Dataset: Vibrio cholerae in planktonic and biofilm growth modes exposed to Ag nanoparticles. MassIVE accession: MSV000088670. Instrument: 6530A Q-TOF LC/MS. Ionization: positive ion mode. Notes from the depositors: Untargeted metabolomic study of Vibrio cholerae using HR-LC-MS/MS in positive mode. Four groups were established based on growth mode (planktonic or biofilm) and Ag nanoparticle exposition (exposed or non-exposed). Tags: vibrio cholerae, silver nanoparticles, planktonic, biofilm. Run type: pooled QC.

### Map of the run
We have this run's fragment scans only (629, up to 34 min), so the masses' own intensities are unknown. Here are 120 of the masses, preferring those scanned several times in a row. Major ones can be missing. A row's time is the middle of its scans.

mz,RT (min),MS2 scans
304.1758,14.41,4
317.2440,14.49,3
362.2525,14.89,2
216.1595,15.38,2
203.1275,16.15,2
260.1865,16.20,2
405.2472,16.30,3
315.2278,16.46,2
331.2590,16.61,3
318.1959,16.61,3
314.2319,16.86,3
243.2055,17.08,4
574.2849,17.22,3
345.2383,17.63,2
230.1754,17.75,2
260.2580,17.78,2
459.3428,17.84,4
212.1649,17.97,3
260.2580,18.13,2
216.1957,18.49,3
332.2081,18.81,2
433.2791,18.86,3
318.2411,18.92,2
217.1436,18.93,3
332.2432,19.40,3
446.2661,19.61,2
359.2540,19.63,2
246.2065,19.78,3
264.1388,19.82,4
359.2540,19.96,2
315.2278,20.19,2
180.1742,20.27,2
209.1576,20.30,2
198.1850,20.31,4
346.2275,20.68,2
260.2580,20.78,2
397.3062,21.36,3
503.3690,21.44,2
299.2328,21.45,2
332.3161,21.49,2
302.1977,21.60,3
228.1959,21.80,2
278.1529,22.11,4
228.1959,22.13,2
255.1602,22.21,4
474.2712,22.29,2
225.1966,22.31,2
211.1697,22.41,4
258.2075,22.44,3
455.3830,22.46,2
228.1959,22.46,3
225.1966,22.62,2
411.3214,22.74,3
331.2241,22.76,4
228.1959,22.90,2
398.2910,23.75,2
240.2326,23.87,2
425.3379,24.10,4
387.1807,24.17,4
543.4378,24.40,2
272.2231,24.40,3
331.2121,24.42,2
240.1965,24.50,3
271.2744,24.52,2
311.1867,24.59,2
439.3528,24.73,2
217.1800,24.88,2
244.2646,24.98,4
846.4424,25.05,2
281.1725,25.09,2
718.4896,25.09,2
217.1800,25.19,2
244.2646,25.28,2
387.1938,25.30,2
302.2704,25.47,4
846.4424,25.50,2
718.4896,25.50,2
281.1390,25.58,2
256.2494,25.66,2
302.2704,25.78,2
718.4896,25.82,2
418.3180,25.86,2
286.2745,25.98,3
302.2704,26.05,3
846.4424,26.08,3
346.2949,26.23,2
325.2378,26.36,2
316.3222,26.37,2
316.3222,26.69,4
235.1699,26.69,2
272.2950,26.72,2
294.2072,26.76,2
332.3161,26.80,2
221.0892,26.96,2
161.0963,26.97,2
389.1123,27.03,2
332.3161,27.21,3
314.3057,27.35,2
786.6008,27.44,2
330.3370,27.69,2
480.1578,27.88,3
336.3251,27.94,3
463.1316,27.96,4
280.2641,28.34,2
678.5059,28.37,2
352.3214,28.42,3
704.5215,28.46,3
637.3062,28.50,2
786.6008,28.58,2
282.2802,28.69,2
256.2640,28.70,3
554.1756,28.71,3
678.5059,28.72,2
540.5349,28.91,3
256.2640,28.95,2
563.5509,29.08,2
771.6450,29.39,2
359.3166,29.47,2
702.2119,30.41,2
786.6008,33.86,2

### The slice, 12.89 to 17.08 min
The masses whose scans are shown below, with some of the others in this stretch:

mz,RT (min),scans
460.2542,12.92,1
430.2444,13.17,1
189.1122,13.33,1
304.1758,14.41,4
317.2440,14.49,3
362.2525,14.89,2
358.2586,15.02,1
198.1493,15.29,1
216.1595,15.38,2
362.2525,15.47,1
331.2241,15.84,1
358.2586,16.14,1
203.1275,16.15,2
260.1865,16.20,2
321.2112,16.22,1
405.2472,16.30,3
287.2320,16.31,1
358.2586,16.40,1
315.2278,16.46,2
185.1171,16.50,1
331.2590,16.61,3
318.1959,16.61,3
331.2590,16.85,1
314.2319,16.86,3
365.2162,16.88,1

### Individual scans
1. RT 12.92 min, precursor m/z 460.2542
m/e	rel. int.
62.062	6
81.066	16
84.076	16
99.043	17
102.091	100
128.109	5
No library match. Ranked ion formulas (unconfirmed): C22H38NO9+ 0.17.

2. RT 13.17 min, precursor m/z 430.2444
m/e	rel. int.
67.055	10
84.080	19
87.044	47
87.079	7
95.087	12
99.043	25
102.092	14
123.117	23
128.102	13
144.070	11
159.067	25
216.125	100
Composition C21H36NO8+; not identified further. A better scan would help confirm this. (p = 0.96).
Annotated peaks:
67.055 C5H7+
84.080 C5H10N+
87.044 C4H7O2+
87.079 C5H11O+
99.043 C5H7O2+
102.092 C5H12NO+
123.117 C9H15+

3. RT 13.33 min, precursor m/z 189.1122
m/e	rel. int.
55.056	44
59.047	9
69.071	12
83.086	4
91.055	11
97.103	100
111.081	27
Ion formula probably C9H17O4+. The call may need more than this one scan.

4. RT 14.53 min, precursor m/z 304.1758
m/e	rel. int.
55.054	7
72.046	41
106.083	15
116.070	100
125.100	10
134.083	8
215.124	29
Ion C14H26NO6+, likely [M+H]+ of C14H25NO6; structure open. (p = 0.80).
Annotated peaks:
55.054 C4H7+
72.046 C3H6NO+
116.070 C5H10NO2+ (loss of C9H16O4)

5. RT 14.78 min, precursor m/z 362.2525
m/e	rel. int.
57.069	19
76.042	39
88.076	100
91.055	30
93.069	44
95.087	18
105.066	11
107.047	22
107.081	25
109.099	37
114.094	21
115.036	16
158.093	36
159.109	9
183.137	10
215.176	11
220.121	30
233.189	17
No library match. Formula: undetermined. By mass alone: 107.081 C3H11N2O2+, 91.055 C7H7+, 88.076 C4H10NO+, 57.069 C4H9+.

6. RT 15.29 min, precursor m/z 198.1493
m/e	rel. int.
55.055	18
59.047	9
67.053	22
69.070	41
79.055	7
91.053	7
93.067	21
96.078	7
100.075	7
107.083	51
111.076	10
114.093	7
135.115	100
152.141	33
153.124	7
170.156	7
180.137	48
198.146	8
Composition C11H20NO2+; not identified further. (p = 0.99).
Annotated peaks:
55.055 C4H7+ (loss of C7H13NO2)
67.053 C5H7+ (loss of C6H13NO2)
69.070 C5H9+ (loss of C6H11NO2)
79.055 C6H7+ (loss of C5H13NO2)
91.053 C7H7+
100.075 C5H10NO+ (loss of C6H10O)
135.115 C10H15+ (loss of CH5NO2)
180.137 C11H18NO+ (loss of H2O)

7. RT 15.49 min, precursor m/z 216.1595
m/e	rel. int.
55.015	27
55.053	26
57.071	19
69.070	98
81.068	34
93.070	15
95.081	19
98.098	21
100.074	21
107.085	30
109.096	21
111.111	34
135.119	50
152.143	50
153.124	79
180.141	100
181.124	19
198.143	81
Ion C11H22NO3+, likely [M+H]+ of C11H21NO3; structure open.

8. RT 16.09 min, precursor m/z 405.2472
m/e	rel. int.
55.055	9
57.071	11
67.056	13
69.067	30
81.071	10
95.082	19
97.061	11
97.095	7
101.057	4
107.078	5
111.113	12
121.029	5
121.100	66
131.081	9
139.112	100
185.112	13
Ion formula probably C20H37O8+. (p = 0.67).
Annotated peaks:
55.055 C4H7+
57.071 C4H9+
121.029 C7H5O2+
121.100 C9H13+
139.112 C9H15O+

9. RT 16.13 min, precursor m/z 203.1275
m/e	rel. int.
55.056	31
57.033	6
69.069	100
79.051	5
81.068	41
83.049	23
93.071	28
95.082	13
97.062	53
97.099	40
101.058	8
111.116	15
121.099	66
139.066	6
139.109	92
Composition C10H19O4+; not identified further. A better scan would help confirm this. Much of the strong signal is not assigned to this ion.

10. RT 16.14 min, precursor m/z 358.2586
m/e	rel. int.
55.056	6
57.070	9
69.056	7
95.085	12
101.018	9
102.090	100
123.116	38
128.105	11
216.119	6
Composition C19H36NO5+; not identified further. (p = 0.90).
Annotated peaks:
57.070 C4H9+
95.085 C7H11+
102.090 C5H12NO+
123.116 C9H15+

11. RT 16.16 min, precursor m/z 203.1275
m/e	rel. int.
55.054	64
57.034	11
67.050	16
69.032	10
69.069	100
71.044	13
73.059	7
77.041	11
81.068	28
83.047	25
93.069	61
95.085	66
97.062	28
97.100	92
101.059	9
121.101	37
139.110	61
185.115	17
Ion C10H19O4+, likely [M+H]+ of C10H18O4; structure open. (p = 0.95).
Annotated peaks:
55.054 C4H7+ (loss of C6H12O4)
57.034 C3H5O+ (loss of C7H14O3)
69.032 C4H5O+ (loss of C6H14O3)
69.069 C5H9+ (loss of C5H10O4)
93.069 C7H9+
95.085 C7H11+ (loss of C3H8O4)
97.100 C7H13+ (loss of C3H6O4)
101.059 C5H9O2+ (loss of C5H10O2)
121.101 C9H13+
139.110 C9H15O+ (loss of CH2O2 + H2O)

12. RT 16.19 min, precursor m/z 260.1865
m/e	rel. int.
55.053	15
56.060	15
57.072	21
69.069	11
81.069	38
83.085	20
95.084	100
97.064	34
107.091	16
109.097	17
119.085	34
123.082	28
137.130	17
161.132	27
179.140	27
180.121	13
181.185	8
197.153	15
Ion formula probably C13H26NO4+. (p = 0.85).
Annotated peaks:
55.053 C4H7+
69.069 C5H9+ (loss of C8H17NO4)
81.069 C6H9+ (loss of C7H17NO4)
83.085 C6H11+ (loss of C7H15NO4)
95.084 C7H11+ (loss of C6H15NO4)
97.064 C6H9O+ (loss of C7H17NO3)
119.085 C9H11+
161.132 C12H17+
180.121 C7H18NO4+ (loss of C6H8)
197.153 C12H21O2+ (loss of CH5NO2)

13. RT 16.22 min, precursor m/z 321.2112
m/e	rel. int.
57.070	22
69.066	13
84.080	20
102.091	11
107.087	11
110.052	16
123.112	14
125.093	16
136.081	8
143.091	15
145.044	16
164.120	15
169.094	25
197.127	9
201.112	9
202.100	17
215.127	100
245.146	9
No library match. Formula: undetermined. By mass alone: 84.080 C5H10N+, 57.070 C4H9+.

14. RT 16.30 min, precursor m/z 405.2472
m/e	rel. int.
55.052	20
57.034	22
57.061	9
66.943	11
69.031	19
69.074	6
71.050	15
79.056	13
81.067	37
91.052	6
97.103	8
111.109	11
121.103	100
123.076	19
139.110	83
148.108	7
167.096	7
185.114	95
Ion formula probably C20H37O8+. Another ion of the same compound would help confirm this. Much of the strong signal is not assigned to this ion.

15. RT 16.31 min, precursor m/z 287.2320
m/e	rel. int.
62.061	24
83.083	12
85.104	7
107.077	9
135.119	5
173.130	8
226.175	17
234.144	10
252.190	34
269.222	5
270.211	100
Ion formula probably C15H31N2O3+. A better scan would help confirm this. Much of the strong signal is not assigned to this ion.

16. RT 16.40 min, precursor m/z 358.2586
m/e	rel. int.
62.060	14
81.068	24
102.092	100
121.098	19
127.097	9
Ion formula probably C19H36NO5+. (p = 0.52).
Annotated peaks:
62.060 C2H8NO+
102.092 C5H12NO+

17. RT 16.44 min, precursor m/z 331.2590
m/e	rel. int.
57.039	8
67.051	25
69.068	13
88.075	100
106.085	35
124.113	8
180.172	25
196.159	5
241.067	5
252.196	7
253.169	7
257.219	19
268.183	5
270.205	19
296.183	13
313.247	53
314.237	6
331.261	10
Ion formula probably C17H35N2O4+. A better scan would help confirm this. (p = 0.70).
Annotated peaks:
88.075 C4H10NO+
106.085 C4H12NO2+
124.113 C8H14N+
252.196 C15H26NO2+
270.205 C15H28NO3+ (loss of C2H7NO)
313.247 C17H33N2O3+ (loss of H2O)
331.261 C17H35N2O4+ precursor

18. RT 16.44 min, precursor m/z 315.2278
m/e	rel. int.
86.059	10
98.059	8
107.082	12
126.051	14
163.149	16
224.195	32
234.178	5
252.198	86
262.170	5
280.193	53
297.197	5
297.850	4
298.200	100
Composition C16H31N2O4+; not identified further. A better scan would help confirm this.

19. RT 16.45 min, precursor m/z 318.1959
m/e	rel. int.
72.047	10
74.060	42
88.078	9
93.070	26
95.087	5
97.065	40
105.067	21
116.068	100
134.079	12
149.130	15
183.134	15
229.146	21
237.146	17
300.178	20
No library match. Formula: undetermined. By mass alone: 93.070 C7H9+, 74.060 C3H8NO+.

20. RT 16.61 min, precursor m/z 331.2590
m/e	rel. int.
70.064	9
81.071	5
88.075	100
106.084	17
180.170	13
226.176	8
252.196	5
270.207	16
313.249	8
Ion C17H35N2O4+, likely [M+H]+ of C17H34N2O4; structure open. (p = 0.84).
Annotated peaks:
70.064 C4H8N+
88.075 C4H10NO+
252.196 C15H26NO2+
270.207 C15H28NO3+ (loss of C2H7NO)
313.249 C17H33N2O3+ (loss of H2O)

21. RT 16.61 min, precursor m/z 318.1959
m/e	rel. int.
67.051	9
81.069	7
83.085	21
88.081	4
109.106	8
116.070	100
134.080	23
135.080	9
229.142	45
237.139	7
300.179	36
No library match. Formula: undetermined. By mass alone: 116.070 C5H10NO2+, 83.085 C6H11+.

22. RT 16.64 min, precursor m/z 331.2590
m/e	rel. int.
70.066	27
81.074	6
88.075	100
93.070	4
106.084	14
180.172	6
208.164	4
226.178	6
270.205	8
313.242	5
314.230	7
Ion C17H35N2O4+, likely [M+H]+ of C17H34N2O4; structure open. (p = 0.85).
Annotated peaks:
70.066 C4H8N+
88.075 C4H10NO+
93.070 C7H9+
226.178 C13H24NO2+ (loss of C4H11NO2)
270.205 C15H28NO3+ (loss of C2H7NO)
314.230 C17H32NO4+ (loss of NH3)

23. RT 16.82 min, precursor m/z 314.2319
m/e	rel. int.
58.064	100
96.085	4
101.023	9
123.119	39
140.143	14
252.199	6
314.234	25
Composition C17H32NO4+; not identified further. (p = 0.99). Likely class: Fatty Acyls.
Annotated peaks:
58.064 C3H8N+
101.023 C4H5O3+
140.143 C9H18N+ (loss of C8H14O4)
314.234 C17H32NO4+ precursor

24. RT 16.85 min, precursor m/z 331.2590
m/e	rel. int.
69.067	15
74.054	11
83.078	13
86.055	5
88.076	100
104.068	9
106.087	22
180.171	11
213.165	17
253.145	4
Ion C17H35N2O4+, likely [M+H]+ of C17H34N2O4; structure open. A better scan would help confirm this. (p = 0.81).
Annotated peaks:
88.076 C4H10NO+
106.087 C4H12NO2+

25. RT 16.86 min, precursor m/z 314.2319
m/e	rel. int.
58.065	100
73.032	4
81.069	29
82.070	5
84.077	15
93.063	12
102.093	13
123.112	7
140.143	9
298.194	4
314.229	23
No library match. Ranked ion formulas (unconfirmed): C17H32NO4+ 0.25. By mass alone: 140.143 C9H18N+, 81.069 C6H9+, 58.065 C3H8N+.

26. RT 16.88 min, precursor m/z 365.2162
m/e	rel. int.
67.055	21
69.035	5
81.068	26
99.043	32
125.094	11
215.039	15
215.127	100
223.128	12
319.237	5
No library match. Formula: undetermined. By mass alone: 69.035 C4H5O+, 67.055 C5H7+.

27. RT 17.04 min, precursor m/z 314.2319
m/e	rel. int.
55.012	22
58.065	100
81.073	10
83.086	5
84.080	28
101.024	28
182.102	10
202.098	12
Composition C17H32NO4+; not identified further. (p = 0.99).
Annotated peaks:
58.065 C3H8N+
83.086 C6H11+
84.080 C5H10N+
101.024 C4H5O3+

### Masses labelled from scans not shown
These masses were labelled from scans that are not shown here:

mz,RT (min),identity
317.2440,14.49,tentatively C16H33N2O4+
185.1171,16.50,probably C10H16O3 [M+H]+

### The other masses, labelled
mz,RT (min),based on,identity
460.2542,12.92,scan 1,unknown
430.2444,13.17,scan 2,probably C21H36NO8+
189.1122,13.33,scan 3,tentatively C9H17O4+
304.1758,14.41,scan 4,probably C14H25NO6 [M+H]+
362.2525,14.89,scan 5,unknown
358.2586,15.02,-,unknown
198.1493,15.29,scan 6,C11H20NO2+
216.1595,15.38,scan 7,probably C11H21NO3 [M+H]+
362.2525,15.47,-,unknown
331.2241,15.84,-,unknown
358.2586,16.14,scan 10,C19H36NO5+
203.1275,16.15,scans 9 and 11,probably C10H18O4 [M+H]+
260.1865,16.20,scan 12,tentatively C13H26NO4+
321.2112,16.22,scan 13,unknown
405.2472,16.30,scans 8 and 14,tentatively C20H37O8+
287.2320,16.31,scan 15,tentatively C15H31N2O3+ (the spectrum may be mixed)
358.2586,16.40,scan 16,tentatively C19H36NO5+
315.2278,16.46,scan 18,probably C16H31N2O4+
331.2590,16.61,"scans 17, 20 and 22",probably C17H34N2O4 [M+H]+
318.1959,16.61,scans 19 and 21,unknown
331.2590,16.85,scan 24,probably C17H34N2O4 [M+H]+
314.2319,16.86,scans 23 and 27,C17H32NO4+
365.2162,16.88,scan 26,unknown